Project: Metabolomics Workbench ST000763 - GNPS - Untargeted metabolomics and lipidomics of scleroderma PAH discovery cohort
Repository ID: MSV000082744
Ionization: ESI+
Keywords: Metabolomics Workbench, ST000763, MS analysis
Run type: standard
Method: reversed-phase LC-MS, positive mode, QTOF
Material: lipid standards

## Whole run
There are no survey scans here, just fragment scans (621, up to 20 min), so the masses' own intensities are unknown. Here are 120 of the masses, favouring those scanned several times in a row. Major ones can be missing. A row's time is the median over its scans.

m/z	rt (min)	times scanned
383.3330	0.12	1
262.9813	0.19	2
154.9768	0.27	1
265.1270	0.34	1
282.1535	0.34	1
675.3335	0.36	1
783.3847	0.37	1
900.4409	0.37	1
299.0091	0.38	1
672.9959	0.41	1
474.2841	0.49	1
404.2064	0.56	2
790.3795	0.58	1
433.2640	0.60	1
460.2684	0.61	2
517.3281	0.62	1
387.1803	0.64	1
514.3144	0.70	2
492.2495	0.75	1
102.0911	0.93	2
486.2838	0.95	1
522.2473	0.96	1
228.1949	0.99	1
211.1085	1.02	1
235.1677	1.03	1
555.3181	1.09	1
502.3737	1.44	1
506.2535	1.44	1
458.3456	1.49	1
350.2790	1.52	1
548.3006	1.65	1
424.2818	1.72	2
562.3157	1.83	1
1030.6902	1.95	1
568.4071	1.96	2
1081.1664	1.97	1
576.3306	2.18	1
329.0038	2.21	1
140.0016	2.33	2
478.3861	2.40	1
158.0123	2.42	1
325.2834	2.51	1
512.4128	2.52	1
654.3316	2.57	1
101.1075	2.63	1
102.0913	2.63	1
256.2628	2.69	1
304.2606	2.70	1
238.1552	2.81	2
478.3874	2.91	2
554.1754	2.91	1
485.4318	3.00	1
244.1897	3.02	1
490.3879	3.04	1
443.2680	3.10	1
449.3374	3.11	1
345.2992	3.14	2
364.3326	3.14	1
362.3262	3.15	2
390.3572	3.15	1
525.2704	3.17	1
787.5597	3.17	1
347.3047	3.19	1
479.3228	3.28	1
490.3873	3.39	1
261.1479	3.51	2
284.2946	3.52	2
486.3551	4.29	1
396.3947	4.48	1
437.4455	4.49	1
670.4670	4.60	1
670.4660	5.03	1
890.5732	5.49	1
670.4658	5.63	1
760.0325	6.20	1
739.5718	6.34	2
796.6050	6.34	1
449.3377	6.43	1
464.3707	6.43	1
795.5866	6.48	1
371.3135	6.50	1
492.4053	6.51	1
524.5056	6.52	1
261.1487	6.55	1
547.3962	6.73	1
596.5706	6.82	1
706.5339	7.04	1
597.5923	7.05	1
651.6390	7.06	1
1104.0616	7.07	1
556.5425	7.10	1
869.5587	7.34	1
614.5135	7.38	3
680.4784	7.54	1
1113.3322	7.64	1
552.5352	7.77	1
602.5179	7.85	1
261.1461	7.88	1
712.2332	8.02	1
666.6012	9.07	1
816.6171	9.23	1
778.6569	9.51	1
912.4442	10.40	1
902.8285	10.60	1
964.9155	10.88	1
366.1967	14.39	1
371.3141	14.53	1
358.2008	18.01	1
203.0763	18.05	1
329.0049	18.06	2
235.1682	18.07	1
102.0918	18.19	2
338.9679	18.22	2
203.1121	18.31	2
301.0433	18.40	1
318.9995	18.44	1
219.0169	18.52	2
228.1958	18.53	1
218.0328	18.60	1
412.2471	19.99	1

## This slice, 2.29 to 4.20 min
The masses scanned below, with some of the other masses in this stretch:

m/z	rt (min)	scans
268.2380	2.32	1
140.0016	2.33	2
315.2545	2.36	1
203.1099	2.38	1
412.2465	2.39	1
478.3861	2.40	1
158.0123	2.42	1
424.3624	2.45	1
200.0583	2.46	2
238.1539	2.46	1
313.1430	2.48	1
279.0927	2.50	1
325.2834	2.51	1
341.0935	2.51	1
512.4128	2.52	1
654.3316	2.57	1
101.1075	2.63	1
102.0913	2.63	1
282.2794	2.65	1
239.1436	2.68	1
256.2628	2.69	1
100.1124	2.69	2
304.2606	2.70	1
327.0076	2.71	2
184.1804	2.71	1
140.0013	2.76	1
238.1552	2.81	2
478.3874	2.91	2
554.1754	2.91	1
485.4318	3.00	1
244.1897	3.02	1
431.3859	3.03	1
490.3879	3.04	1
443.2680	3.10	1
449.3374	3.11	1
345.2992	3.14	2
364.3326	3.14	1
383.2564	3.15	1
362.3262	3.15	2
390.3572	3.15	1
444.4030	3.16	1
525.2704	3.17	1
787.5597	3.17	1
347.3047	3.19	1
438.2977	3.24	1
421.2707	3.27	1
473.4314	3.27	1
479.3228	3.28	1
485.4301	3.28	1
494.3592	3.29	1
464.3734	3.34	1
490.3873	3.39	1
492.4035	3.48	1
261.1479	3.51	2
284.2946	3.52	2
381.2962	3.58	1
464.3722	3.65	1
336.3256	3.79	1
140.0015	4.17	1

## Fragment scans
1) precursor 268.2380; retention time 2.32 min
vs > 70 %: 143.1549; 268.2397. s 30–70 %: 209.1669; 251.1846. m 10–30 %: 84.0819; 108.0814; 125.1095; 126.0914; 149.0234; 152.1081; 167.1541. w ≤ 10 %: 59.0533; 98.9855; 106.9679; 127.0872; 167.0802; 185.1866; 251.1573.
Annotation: Fragments with one fitting formula: 152.1081 C9H14NO+, 143.1549 C8H19N2+, 108.0814 C7H10N+, 84.0819 C5H10N+. No formula scored well. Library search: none.

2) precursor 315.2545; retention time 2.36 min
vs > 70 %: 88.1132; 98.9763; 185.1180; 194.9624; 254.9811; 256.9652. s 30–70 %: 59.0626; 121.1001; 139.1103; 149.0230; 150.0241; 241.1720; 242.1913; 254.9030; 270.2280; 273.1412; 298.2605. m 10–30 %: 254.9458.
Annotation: Ion formula probably C18H35O4+. This scan alone may not settle the call.

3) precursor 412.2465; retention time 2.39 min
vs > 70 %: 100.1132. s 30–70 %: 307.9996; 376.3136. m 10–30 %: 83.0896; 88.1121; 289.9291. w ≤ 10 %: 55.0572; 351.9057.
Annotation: Fragments with one fitting formula: 100.1132 C6H14N+, 88.1121 C5H14N+. No formula scored well. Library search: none.

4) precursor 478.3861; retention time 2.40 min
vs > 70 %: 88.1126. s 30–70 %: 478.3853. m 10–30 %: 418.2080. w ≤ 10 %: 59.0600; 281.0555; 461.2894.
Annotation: Ion formula probably C29H52NO4+. This scan alone may not settle the call. (p = 0.78).
Peak formulas, by exact mass:
- m/z 478.3853 C29H52NO4+ precursor
- m/z 88.1126 C5H14N+

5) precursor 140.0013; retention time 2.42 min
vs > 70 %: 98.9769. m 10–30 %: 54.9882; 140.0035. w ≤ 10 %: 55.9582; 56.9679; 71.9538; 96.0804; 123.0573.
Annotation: Reads as inorganic or metal-containing ion. (p = 0.80)

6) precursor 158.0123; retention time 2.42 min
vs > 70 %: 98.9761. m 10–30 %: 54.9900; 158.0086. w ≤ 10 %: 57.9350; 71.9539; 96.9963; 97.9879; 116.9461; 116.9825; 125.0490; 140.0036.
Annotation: Reads as inorganic or metal-containing ion. (p = 0.80)

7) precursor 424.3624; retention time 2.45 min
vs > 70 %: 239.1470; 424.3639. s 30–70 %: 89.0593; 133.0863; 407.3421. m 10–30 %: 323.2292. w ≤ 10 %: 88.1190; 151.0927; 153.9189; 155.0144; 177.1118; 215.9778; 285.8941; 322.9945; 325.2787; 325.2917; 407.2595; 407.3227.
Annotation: Ion formula probably C22H50NO6+. This spectrum alone may not be enough to confirm it.

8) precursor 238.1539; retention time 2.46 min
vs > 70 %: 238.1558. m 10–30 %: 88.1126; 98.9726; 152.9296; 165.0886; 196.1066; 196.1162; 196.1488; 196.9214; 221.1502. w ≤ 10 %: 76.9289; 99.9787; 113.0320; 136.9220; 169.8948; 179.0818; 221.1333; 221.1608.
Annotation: Precursor loses C3H6 to 196.1066, C3H9N to 179.0818. Fragments with one fitting formula: 88.1126 C5H14N+. No formula scored well. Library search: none.

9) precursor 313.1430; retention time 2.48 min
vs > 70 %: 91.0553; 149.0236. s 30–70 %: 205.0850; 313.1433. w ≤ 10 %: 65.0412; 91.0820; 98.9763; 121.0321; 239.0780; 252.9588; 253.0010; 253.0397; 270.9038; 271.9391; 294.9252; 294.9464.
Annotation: [M+H]+ of C19H20O4; probably Benzyl butyl phthalate, CCCCOC(=O)c1ccccc1C(=O)OCc1ccccc1 or a near isomer. (p = 0.81). Class: Benzene and substituted derivatives.
Peak formulas, by exact mass:
- m/z 313.1433 C19H21O4+ precursor
- m/z 205.0850 C12H13O3+ (loss of C7H8O)
- m/z 149.0236 C8H5O3+ (loss of C11H16O)
- m/z 91.0553 C7H7+
Ranked candidates for C19H20O4 [M+H]+:
- Benzyl butyl phthalate, CCCCOC(=O)c1ccccc1C(=O)OCc1ccccc1, p=0.45
- not listed, p=0.55

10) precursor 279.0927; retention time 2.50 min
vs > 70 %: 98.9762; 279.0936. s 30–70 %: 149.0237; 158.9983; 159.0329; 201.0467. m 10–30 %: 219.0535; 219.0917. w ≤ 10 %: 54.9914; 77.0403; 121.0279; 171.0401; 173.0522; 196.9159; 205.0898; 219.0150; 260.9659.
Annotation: The ion is C18H16OP+.

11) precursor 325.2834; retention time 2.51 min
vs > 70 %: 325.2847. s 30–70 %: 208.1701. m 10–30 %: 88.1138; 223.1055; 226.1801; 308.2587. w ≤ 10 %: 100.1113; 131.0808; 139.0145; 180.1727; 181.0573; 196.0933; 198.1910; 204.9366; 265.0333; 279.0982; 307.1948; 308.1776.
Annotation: Precursor loses NH3 to 308.2587. Fragments with one fitting formula: 131.0808 C5H11N2O2+, 100.1113 C6H14N+. No formula scored well. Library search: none.

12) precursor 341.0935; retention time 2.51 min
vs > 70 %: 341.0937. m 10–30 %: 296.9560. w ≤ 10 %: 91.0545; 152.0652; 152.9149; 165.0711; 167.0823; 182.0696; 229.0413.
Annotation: C19H18O4P+; most likely C19H17O4P as [M+H]+. No structure assigned.

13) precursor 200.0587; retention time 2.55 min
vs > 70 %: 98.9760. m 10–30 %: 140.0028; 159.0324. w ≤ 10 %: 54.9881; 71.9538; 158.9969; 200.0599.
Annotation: Probably not a sample metabolite as such: calcium adduct ion, CaC7H14NO3+. (p = 0.58)

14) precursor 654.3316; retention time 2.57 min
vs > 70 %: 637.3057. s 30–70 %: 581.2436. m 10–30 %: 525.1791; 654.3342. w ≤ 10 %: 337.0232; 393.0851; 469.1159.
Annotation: Ion formula probably C33H54NO8P2+. (p = 0.51).
Peak formulas, by exact mass:
- m/z 654.3342 C33H54NO8P2+ precursor
- m/z 637.3057 C33H51O8P2+ (loss of NH3)
- m/z 581.2436 C29H43O8P2+ (loss of C4H11N)
- m/z 525.1791 C25H35O8P2+ (loss of C8H19N)
Ranked candidates for C33H50O8P2 [M+NH4]+:
- CC(C)(C)c1ccc(OP2(=O)OCC3(CO2)COP(=O)(Oc2ccc(C(C)(C)C)cc2C(C)(C)C)OC3)c(C(C)(C)C)c1, p=0.38
- not listed, p=0.62

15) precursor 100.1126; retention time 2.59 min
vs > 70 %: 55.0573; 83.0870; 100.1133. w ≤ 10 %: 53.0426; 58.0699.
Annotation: The ion is C6H14N+.

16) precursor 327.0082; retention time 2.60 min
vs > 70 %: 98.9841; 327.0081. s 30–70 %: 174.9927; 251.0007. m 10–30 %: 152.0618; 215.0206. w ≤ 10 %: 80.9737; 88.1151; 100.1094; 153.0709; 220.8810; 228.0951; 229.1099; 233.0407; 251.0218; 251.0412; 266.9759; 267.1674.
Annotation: C9H19Cl3O4P+; most likely C9H18Cl3O4P as [M+H]+. No structure assigned. (p = 0.87). Class: Organic phosphoric acids and derivatives.
Ranked candidates for C9H18Cl3O4P [M+H]+:
- Tris(1-chloro-2-propyl)phosphate, CC(CCl)OP(=O)(OC(C)CCl)OC(C)CCl, p=0.15
- Tris(3-chloropropyl) phosphate, O=P(OCCCCl)(OCCCCl)OCCCCl, p=0.03
- not listed, p=0.82

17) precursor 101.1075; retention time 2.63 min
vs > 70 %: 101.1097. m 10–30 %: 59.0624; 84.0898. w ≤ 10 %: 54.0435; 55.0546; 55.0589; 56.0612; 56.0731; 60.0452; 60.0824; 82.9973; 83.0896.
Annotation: Fragments with one fitting formula: 55.0546 C4H7+. No formula scored well. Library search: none.

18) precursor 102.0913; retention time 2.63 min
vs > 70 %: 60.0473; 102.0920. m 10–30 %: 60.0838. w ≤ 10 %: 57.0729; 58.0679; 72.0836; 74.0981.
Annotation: Ion formula probably C5H12NO+.

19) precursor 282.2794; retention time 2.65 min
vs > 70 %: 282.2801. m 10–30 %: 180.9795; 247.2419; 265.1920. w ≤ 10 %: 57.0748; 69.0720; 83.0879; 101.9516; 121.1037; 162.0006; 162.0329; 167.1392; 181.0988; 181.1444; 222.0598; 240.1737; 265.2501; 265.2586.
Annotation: Ion formula probably C18H36NO+.

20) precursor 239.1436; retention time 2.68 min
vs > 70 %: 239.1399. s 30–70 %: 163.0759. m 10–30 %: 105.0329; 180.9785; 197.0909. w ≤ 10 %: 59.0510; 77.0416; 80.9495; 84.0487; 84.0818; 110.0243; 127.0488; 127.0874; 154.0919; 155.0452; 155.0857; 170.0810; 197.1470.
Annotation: Fragments with one fitting formula: 155.0857 C12H11+. No formula scored well. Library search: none.

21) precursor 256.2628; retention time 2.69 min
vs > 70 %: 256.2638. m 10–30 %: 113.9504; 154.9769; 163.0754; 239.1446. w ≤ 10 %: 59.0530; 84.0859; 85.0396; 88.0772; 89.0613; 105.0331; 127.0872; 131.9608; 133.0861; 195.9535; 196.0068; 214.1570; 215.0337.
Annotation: Ion formula probably C16H34NO+.

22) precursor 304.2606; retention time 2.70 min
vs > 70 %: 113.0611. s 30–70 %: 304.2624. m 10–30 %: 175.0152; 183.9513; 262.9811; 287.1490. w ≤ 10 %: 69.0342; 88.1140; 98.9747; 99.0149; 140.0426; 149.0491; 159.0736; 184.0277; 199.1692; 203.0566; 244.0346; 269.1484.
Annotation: The ion is C18H35NNaO+. Another ion of the same compound would help confirm this. Some main peaks are unassigned, so the spectrum may be mixed.

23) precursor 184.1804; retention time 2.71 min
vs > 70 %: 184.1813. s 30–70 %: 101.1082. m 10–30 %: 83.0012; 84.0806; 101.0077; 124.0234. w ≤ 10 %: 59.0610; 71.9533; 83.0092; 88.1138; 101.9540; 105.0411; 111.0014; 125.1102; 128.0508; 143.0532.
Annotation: Ion formula probably C10H22N3+. Another ion of the same compound would help confirm this.

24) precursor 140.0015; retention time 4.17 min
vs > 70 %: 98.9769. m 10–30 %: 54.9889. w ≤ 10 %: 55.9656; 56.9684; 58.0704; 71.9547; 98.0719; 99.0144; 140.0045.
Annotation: Reads as inorganic or metal-containing ion. (p = 0.80)

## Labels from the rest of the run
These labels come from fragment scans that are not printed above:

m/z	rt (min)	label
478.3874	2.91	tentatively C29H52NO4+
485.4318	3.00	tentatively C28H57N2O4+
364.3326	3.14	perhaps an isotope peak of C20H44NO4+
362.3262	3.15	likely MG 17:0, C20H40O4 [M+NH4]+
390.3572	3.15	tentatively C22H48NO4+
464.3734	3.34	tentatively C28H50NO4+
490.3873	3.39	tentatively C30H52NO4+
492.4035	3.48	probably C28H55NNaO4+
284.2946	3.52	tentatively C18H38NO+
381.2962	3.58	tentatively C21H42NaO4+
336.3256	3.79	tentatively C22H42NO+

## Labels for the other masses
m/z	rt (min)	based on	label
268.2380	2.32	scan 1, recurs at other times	unlabelled (perhaps background, or a peak's tail)
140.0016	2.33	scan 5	probably an inorganic or metal-containing ion
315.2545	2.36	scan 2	tentatively C18H35O4+
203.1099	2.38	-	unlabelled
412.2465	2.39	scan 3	unlabelled
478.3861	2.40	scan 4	tentatively C29H52NO4+
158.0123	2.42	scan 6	probably an inorganic or metal-containing ion
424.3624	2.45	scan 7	tentatively C22H50NO6+
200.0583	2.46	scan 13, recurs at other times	probably a calcium adduct ion (perhaps background, or a peak's tail)
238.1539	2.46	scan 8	unlabelled
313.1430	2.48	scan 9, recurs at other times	likely Benzyl butyl phthalate or an isomer, C19H20O4 [M+H]+, usually a lab contaminant (perhaps background, or a peak's tail)
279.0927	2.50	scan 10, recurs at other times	probably C18H16OP+ (perhaps background, or a peak's tail)
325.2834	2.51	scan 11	unlabelled
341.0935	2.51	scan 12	probably C19H17O4P [M+H]+
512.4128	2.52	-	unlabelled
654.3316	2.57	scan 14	tentatively C33H54NO8P2+
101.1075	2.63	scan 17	unlabelled
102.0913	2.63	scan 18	tentatively C5H12NO+
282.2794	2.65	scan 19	tentatively C18H36NO+
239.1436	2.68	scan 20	unlabelled
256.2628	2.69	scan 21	tentatively C16H34NO+
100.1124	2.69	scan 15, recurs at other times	probably C6H14N+ (perhaps background, or a peak's tail)
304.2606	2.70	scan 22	probably C18H35NNaO+ (the spectrum may be mixed)
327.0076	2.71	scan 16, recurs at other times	probably C9H18Cl3O4P [M+H]+ (perhaps background, or a peak's tail)
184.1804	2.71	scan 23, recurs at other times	tentatively C10H22N3+ (perhaps background, or a peak's tail)
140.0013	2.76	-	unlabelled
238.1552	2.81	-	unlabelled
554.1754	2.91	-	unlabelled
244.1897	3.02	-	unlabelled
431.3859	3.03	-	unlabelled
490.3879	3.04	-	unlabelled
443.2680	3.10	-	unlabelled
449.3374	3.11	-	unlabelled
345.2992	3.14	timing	probably [M+H]+ of the molecule that gives 362.3262 (likely MG 17:0)
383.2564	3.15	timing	probably [M+K]+ of the molecule that gives 362.3262 (likely MG 17:0)
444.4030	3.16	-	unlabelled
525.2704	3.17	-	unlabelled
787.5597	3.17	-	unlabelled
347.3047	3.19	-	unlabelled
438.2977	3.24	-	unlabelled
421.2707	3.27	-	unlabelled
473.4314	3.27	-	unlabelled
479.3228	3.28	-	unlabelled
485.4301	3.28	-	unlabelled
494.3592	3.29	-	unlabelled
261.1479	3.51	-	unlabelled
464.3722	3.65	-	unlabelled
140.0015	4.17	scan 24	probably an inorganic or metal-containing ion

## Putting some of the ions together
- At 3.15 min, 3 masses probably come from one molecule, likely MG 17:0 (C20H40O4): 362.3262 [M+NH4]+, 345.2992 [M+H]+ and 383.2564 [M+K]+.